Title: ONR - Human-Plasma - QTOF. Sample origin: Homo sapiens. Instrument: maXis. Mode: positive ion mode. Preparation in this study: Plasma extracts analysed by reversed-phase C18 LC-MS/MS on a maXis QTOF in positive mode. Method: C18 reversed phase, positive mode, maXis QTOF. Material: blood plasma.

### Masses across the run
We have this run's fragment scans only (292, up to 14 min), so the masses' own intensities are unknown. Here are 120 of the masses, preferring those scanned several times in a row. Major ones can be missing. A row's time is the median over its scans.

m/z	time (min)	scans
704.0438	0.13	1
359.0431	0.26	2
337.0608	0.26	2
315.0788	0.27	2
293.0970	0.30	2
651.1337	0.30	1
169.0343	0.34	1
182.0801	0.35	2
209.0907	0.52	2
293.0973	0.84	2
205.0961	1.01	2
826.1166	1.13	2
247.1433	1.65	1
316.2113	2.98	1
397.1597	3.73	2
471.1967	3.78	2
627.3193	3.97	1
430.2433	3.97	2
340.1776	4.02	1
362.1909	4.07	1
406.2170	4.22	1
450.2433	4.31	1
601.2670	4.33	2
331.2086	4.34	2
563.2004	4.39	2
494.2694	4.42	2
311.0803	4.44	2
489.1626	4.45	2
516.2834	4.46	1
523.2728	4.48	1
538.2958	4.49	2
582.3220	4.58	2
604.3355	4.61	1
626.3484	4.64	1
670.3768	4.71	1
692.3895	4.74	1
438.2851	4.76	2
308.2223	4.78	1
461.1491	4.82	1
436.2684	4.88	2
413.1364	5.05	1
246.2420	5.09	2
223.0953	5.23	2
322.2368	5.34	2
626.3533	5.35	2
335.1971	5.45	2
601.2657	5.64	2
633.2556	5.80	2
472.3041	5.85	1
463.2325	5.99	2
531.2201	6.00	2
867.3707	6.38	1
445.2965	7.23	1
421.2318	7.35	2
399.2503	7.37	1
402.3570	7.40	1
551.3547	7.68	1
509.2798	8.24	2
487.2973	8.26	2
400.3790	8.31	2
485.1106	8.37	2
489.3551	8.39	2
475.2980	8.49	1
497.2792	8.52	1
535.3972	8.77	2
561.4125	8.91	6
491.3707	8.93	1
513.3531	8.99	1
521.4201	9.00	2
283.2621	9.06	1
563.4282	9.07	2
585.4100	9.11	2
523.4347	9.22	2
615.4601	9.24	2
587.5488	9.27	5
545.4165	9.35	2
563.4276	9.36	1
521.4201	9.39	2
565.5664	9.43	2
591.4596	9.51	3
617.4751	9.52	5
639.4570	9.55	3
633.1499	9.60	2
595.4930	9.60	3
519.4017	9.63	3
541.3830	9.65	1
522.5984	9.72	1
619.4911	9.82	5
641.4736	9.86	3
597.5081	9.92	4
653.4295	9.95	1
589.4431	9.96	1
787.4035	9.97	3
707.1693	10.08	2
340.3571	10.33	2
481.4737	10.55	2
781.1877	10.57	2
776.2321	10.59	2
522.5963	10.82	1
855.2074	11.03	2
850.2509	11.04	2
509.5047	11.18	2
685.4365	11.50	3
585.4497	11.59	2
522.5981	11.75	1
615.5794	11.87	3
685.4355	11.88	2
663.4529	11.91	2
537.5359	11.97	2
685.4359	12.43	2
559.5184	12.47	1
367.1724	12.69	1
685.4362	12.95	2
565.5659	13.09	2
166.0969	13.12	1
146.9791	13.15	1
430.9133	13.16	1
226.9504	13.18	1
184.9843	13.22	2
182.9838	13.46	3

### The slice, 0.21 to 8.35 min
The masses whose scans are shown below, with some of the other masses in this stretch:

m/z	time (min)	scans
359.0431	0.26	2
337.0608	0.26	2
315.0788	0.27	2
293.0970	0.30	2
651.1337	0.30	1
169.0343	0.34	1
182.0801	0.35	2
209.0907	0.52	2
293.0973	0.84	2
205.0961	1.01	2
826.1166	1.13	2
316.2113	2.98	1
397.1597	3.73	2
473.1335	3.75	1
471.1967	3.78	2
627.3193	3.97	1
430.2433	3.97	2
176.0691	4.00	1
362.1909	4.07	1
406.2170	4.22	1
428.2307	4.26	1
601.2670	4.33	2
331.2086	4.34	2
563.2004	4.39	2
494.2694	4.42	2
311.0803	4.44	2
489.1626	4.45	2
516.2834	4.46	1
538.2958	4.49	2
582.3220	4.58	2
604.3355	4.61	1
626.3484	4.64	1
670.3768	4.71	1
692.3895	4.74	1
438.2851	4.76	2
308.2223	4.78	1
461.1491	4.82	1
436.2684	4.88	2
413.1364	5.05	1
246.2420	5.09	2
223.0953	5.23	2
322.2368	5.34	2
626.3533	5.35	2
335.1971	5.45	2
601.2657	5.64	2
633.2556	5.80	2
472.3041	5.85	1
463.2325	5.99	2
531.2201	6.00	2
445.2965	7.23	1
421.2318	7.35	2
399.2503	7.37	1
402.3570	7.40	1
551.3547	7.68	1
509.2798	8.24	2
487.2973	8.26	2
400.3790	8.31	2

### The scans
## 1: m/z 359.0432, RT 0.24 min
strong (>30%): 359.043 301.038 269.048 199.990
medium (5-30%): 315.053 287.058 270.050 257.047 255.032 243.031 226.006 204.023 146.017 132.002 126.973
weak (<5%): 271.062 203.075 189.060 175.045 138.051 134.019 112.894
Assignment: Ranked ion formulas (unconfirmed): C15H11N4O5S+, score 0.29.

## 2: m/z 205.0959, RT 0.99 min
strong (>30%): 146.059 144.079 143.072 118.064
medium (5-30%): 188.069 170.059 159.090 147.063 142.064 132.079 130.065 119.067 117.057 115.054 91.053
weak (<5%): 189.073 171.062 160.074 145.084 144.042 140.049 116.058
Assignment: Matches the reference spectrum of Tryptophan. Formula C11H12N2O2, ion [M+H]+, structure NC(Cc1c[nH]c2ccccc12)C(=O)O. (Organoheterocyclic compounds > Indoles and derivatives).
Peak assignments:
91.053 C7H7+ (C4H6N2O2 lost)
115.054 C9H7+ (C2H6N2O2 lost)
117.057 C8H7N+•
118.064 C8H8N+ from *c1c[nH]c2ccccc12
130.065 C9H8N+ indolylmethyl (quinolinium)
132.079 C9H10N+ from *Cc1c[nH]c2ccccc12
142.064 C10H8N+ (CH5NO2 lost)
143.072 C10H9N+•
144.079 C10H10N+ (CH3NO2 lost)
146.059 C9H8NO+ (C2H5NO lost)
159.090 C10H11N2+ tryptophan immonium
170.059 C11H8NO+ (H2O + NH3 lost)
188.069 C11H10NO2+ (NH3 lost)

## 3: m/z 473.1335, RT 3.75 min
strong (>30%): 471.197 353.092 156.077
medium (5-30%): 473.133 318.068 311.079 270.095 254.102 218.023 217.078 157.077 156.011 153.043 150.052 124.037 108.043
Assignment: Ion C18H25N4O9S+, likely [M+H]+ of C18H24N4O9S; structure open. Estimated probability 0.94. Class: Benzene and substituted derivatives.
Peak assignments:
108.043 C6H6NO+
156.011 C6H6NO2S+
156.077 C6H10N3O2+
270.095 C12H16NO6+
311.079 C12H15N4O4S+ (C6H10O5 lost)
318.068 C14H12N3O6+
353.092 C16H19NO6S+•
473.133 precursor
Structure candidates for C18H24N4O9S [M+H]+, most likely first:
COc1cc(NS(=O)(=O)c2ccc(NC3OC(CO)C(O)C(O)C3O)cc2)nc(OC)n1 (in silico) (0.21)
not listed (0.79)

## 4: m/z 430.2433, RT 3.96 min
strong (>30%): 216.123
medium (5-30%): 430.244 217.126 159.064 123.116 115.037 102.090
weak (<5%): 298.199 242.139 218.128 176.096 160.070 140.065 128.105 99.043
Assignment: [M+H]+ of C21H35NO8, probably COC(=O)CCC(=O)OCCN1C(C)(C)CC(OC(=O)CCC(=O)OC)CC1(C)C. Estimated probability 0.78. Class: Carboxylic acids and derivatives.
Peak assignments:
99.043 C5H7O2+
102.090 C5H12NO+
115.037 C5H7O3+ from *C(=O)CCC(=O)OC
123.116 C9H15+
159.064 C7H11O4+ from *CCOC(=O)CCC(=O)OC
216.123 C10H18NO4+
430.244 precursor
Structure candidates for C21H35NO8 [M+H]+, most likely first:
COC(=O)CCC(=O)OCCN1C(C)(C)CC(OC(=O)CCC(=O)OC)CC1(C)C (0.78)
not listed (0.22)

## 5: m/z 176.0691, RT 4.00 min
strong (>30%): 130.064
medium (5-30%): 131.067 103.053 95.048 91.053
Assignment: [M+H]+ of C10H9NO2, probably Indole-3-acetic acid, O=C(O)Cc1c[nH]c2ccccc12. Estimated probability 0.71. Class: Indoles and derivatives.
Peak assignments:
91.053 C7H7+ (C3H3NO2 lost)
95.048 C6H7O+ (C4H3NO lost)
103.053 C8H7+ (C2H3NO2 lost)
130.064 C9H8N+ indolylmethyl (quinolinium)
Structure candidates for C10H9NO2 [M+H]+, most likely first:
Indole-3-acetic acid, O=C(O)Cc1c[nH]c2ccccc12 (0.71)
not listed (0.29)

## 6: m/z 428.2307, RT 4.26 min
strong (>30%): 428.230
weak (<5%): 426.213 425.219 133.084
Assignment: Ion formula probably C27H30N3O2+.

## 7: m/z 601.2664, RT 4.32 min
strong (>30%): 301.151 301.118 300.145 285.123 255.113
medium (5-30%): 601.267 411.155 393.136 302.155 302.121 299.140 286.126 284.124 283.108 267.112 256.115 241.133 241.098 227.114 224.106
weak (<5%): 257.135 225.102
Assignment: Ion C33H37N4O7+, likely [M+H]+ of C33H36N4O7; structure open. Estimated probability 0.97. Class: Tetrapyrroles and derivatives.
Peak assignments:
224.106 C15H14NO+
225.102 C14H13N2O+
227.114 C14H15N2O+
241.098 C19H13+
241.133 C15H17N2O+
255.113 C20H15+
267.112 C16H15N2O2+
299.140 C22H19O+
300.145 C17H20N2O3+•
301.151 C17H21N2O3+
393.136 C17H21N4O7+
601.267 precursor

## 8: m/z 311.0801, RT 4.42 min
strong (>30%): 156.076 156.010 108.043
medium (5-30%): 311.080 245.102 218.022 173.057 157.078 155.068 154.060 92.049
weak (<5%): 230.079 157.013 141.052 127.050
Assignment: [M+H]+ of C12H14N4O4S, probably Sulfadimethoxine, COc1cc(NS(=O)(=O)c2ccc(N)cc2)nc(OC)n1. Estimated probability 0.79. Class: Benzene and substituted derivatives.
Peak assignments:
92.049 C6H6N+ from *c1ccc(N)cc1
108.043 C6H6NO+
154.060 C6H8N3O2+ from *Nc1cc(OC)nc(OC)n1
156.010 C6H6NO2S+ from *S(=O)(=O)c1ccc(N)cc1
156.076 C6H10N3O2+ from *Nc1cc(OC)nc(OC)n1
218.022 C6H8N3O4S+ from *S(=O)(=O)Nc1cc(OC)nc(OC)n1
245.102 C12H13N4O2+ (H2O2S lost)
311.080 precursor
Structure candidates for C12H14N4O4S [M+H]+, most likely first:
Sulfadimethoxine, COc1cc(NS(=O)(=O)c2ccc(N)cc2)nc(OC)n1 (0.79)
sulphamoprine, COc1cc(OC)nc(NS(=O)(=O)c2ccc(N)cc2)n1 (0.09)
Sulfadoxine, COc1ncnc(NS(=O)(=O)c2ccc(N)cc2)c1OC (0.05)
not listed (0.07)

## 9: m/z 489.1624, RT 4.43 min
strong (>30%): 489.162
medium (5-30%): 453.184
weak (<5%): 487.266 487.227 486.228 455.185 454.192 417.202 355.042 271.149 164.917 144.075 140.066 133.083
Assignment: Ion formula probably C24H31ClNaO7+. A better scan would help confirm this.

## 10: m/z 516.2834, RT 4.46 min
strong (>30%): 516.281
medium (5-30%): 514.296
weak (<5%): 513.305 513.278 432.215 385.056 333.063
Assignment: Ion formula probably C22H46NO10S+. A better scan would help confirm this.

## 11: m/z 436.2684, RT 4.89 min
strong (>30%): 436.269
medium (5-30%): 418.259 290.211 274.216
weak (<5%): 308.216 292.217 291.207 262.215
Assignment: Ion formula C24H38NO6+; adduct and structure open. Estimated probability 0.99.
Peak assignments:
262.215 C17H28NO+ (C7H10O5 lost)
274.216 C18H28NO+ (C6H10O5 lost)
290.211 C18H28NO2+ (C6H10O4 lost)
291.207 C22H27+
418.259 C24H36NO5+ (H2O lost)
436.269 precursor

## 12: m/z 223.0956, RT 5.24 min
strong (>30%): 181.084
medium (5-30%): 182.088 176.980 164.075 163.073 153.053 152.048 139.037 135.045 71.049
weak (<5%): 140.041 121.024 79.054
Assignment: Ion formula C12H15O4+; adduct and structure open. Estimated probability 1.00. Class: Fatty Acyls.
Peak assignments:
71.049 C4H7O+ (C8H8O3 lost)
79.054 C6H7+ (C6H8O4 lost)
139.037 C7H7O3+ (C5H8O lost)
153.053 C8H9O3+ (C4H6O lost)
163.073 C10H11O2+ (C2H4O2 lost)
181.084 C10H13O3+ (C2H2O lost)

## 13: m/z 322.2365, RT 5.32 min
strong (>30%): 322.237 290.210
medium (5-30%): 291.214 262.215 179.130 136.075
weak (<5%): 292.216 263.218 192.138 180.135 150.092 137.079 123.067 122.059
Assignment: Tentatively methyl 12-(5-hydroxy-6-methyl-2-pyridinyl)dodecanoate, COC(=O)CCCCCCCCCCCc1ccc(O)c(C)n1 or a related isomer (C19H31NO3, [M+H]+). Estimated probability 0.51.
Peak assignments:
122.059 C7H8NO+
136.075 C8H10NO+ (C11H22O2 lost)
179.130 C11H17NO+•
192.138 C12H18NO+ (C7H14O2 lost)
262.215 C17H28NO+ (C2H4O2 lost)
290.210 C18H28NO2+ (CH4O lost)
322.237 precursor
Structure candidates for C19H31NO3 [M+H]+, most likely first:
methyl 12-(5-hydroxy-6-methyl-2-pyridinyl)dodecanoate, COC(=O)CCCCCCCCCCCc1ccc(O)c(C)n1 (0.27)
not listed (0.73)

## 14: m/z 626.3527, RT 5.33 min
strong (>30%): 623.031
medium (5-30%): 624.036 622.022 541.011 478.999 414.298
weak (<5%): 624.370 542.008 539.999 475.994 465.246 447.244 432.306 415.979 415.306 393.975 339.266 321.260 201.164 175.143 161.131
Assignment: Ion C32H52NO11+, likely [M+H]+ of C32H51NO11; structure open. Much of the strong signal is not assigned to this ion.

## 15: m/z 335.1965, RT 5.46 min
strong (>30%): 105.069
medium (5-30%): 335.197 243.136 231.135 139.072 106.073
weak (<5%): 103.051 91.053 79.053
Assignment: Ion C19H23N6+, likely [M+H]+ of C19H22N6; structure open. Estimated probability 0.98.
Peak assignments:
105.069 C8H9+
231.135 C11H15N6+ (C8H8 lost)
335.197 precursor
Structure candidates for C19H22N6 [M+H]+, most likely first:
2-N,4-N-bis(2-phenylethyl)-1,3,5-triazine-2,4,6-triamine, Nc1nc(NCCc2ccccc2)nc(NCCc2ccccc2)n1 (0.05)
Cc1ccccc1CNc1nc(N)nc(NCc2ccccc2C)n1 (in silico) (0.05)
Cc1ccc(CNc2nc(N)nc(NCc3ccc(C)cc3)n2)cc1 (in silico) (0.03)
not listed (0.87)

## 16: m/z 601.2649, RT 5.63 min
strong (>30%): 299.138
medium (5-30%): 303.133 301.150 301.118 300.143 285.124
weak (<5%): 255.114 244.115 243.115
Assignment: Ion formula C33H37N4O7+; adduct and structure open. Estimated probability 0.95. Class: Tetrapyrroles and derivatives.
Peak assignments:
243.115 C19H15+
255.114 C20H15+
285.124 C21H17O+
299.138 C17H19N2O3+
303.133 C16H19N2O4+

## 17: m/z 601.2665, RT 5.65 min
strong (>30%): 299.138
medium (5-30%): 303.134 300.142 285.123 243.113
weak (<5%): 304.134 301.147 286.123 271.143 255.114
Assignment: Ion formula C33H37N4O7+; adduct and structure open. Estimated probability 0.95. Class: Tetrapyrroles and derivatives.

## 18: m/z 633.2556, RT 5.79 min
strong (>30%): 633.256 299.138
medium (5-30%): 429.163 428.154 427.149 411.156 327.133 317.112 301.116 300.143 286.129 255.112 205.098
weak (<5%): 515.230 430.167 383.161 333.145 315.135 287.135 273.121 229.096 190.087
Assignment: Ion formula probably C33H37N4O9+. Estimated probability 0.66.
Peak assignments:
229.096 C13H13N2O2+
255.112 C15H15N2O2+
301.116 C16H17N2O4+
317.112 C16H17N2O5+
383.161 C26H23O3+
411.156 C27H23O4+
429.163 C22H25N2O7+
633.256 precursor

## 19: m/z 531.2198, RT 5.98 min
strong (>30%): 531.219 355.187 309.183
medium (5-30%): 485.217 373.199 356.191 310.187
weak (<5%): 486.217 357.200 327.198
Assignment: Ion C26H36NaO10+, likely [M+Na]+ of C26H36O10; structure open. Estimated probability 0.90.
Peak assignments:
309.183 C21H25O2+
373.199 C22H29O5+ (C4H7NaO5 lost)
531.219 precursor

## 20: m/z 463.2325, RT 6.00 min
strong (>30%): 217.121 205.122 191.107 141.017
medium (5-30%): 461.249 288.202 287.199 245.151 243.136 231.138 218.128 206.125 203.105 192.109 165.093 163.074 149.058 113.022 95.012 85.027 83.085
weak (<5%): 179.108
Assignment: Ion formula C25H35O8+; adduct and structure open. Estimated probability 0.98.
Peak assignments:
83.085 C6H11+
85.027 C4H5O2+
95.012 C5H3O2+
113.022 C5H5O3+
141.017 C6H5O4+
149.058 C9H9O2+
163.074 C10H11O2+
191.107 C12H15O2+
203.105 C13H15O2+
205.122 C13H17O2+
217.121 C14H17O2+
243.136 C16H19O2+
245.151 C16H21O2+
287.199 C19H27O2+ (C6H8O6 lost)

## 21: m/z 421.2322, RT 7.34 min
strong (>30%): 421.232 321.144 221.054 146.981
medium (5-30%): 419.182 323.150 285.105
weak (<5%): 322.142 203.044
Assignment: Ion C18H39NaO7P+, likely [M+Na]+ of C18H39O7P; structure open.

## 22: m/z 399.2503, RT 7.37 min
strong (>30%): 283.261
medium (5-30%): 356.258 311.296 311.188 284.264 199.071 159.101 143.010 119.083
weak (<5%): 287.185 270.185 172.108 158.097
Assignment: Comes out with scan 21, and together they fit one molecule, C18H39O7P, as [M+Na]+ there and [M+H]+ here. The ion is then C18H40O7P+.

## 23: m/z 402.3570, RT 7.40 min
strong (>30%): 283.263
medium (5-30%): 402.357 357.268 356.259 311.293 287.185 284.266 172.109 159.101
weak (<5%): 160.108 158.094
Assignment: Ion formula probably C23H48NO4+. A better scan would help confirm this. Estimated probability 0.81.
Peak assignments:
159.101 C8H15O3+
283.263 C18H35O2+ (C5H13NO2 lost)
311.293 C20H39O2+ (C3H9NO2 lost)
402.357 precursor

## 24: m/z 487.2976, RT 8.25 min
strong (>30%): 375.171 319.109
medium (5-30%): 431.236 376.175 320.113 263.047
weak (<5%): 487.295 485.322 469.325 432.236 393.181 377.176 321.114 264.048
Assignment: [M+H]+ of C29H43O4P; best candidate, uncertain: CC(C)(C)c1cc2c(c(C(C)(C)C)c1)OP(=O)(O)Oc1c(cc(C(C)(C)C)cc1C(C)(C)C)C2. Estimated probability 0.58. Class: Organic phosphoric acids and derivatives.
Peak assignments:
319.109 C17H20O4P+ (C12H24 lost)
375.171 C21H28O4P+ (C8H16 lost)
487.295 precursor
Structure candidates for C29H43O4P [M+H]+, most likely first:
CC(C)(C)c1cc2c(c(C(C)(C)C)c1)OP(=O)(O)Oc1c(cc(C(C)(C)C)cc1C(C)(C)C)C2 (0.58)
not listed (0.42)

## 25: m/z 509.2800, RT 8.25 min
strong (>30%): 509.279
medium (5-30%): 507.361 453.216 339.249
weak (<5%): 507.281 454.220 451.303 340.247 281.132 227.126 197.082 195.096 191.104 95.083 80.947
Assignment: Elutes with scan 24, and together they fit one molecule, C29H43O4P, as [M+H]+ there and [M+Na]+ here. So this ion is probably C29H43NaO4P+.

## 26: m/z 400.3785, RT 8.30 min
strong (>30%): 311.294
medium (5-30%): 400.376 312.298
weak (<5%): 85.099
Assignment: Ion formula probably C24H50NO3+. Estimated probability 0.74.
Peak assignments:
311.294 C20H39O2+ (C4H11NO lost)
400.376 precursor

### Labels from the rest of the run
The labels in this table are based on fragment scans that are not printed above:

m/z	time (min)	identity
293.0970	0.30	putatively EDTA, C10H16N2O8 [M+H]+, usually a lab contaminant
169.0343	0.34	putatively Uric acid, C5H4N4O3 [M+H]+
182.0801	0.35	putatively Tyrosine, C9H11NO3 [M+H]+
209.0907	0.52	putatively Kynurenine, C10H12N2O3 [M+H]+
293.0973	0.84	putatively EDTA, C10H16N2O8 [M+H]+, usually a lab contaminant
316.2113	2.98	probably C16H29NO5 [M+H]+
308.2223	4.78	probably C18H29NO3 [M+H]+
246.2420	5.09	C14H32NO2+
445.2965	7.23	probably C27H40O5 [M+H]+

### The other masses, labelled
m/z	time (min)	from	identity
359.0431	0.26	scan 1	unknown
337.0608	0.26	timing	probably [M+2Na-H]+ of the molecule that gives 293.0970 (putatively EDTA), usually a lab contaminant
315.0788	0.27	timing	probably [M+Na]+ of the molecule that gives 293.0970 (putatively EDTA), usually a lab contaminant
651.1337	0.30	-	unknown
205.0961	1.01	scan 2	putatively Tryptophan, C11H12N2O2 [M+H]+
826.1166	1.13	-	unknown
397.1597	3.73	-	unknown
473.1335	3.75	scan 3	probably C18H24N4O9S [M+H]+
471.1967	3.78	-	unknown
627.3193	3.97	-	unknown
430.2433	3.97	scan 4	likely COC(=O)CCC(=O)OCCN1C(C)(C)CC(OC(=O)CCC(=O)OC)CC1(C)C, C21H35NO8 [M+H]+, usually a lab contaminant
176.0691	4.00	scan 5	likely Indole-3-acetic acid, C10H9NO2 [M+H]+
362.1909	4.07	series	likely an ethoxylated polymer, in a series 44.026 Da apart in neutral mass
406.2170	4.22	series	likely an ethoxylated polymer, in a series 44.026 Da apart in neutral mass
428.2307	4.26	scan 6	tentatively C27H30N3O2+
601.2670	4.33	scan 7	probably C33H36N4O7 [M+H]+
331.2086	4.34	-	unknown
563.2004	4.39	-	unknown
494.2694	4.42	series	likely an ethoxylated polymer, in a series 44.026 Da apart in neutral mass
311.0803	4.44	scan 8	likely Sulfadimethoxine, C12H14N4O4S [M+H]+, often an added standard
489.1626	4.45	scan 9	tentatively C24H31ClNaO7+
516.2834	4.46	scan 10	tentatively C22H46NO10S+, in a PEG-type series, so probably a contaminant
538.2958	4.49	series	likely an ethoxylated polymer, in a series 44.026 Da apart in neutral mass
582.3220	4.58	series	likely an ethoxylated polymer, in a series 44.026 Da apart in neutral mass
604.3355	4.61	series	likely an ethoxylated polymer, in a series 44.026 Da apart in neutral mass
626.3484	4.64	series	likely an ethoxylated polymer, in a series 44.026 Da apart in neutral mass
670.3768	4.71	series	likely an ethoxylated polymer, in a series 44.026 Da apart in neutral mass
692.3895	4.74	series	likely an ethoxylated polymer, in a series 44.026 Da apart in neutral mass
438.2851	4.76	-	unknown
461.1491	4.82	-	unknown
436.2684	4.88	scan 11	C24H38NO6+
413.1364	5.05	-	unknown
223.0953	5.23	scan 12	C12H15O4+
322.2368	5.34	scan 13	tentatively methyl 12-(5-hydroxy-6-methyl-2-pyridinyl)dodecanoate or an isomer, C19H31NO3 [M+H]+
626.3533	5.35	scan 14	probably C32H51NO11 [M+H]+ (the spectrum may be mixed)
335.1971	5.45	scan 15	probably C19H22N6 [M+H]+
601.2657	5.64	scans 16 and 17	C33H37N4O7+
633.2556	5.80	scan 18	tentatively C33H37N4O9+
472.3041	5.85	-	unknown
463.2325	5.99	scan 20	C25H35O8+
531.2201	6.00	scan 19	probably C26H36O10 [M+Na]+
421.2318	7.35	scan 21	probably C18H39O7P [M+Na]+
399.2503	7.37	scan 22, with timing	probably [M+H]+ of the molecule that gives 421.2318 (C18H39O7P)
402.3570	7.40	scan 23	tentatively C23H48NO4+
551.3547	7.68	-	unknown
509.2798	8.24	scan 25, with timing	probably [M+Na]+ of the molecule that gives 487.2973 (C29H43O4P), usually a lab contaminant
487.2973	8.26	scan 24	tentatively CC(C)(C)c1cc2c(c(C(C)(C)C)c1)OP(=O)(O)Oc1c(cc(C(C)(C)C)cc1C(C)(C)C)C2, C29H43O4P [M+H]+, usually a lab contaminant
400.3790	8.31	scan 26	tentatively C24H50NO3+

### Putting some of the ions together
- At 0.30 min, 3 masses probably come from one molecule, putatively EDTA (C10H16N2O8), usually a lab contaminant: 293.0970 [M+H]+, 315.0788 [M+Na]+ and 337.0608 [M+2Na-H]+.
- At 7.35 min, 2 masses probably come from one molecule, C18H39O7P: 421.2318 [M+Na]+ and 399.2503 [M+H]+.
- At 8.26 min, 2 masses probably come from one molecule, tentatively CC(C)(C)c1cc2c(c(C(C)(C)C)c1)OP(=O)(O)Oc1c(cc(C(C)(C)C)cc1C(C)(C)C)C2 (C29H43O4P), usually a lab contaminant: 487.2973 [M+H]+ and 509.2798 [M+Na]+.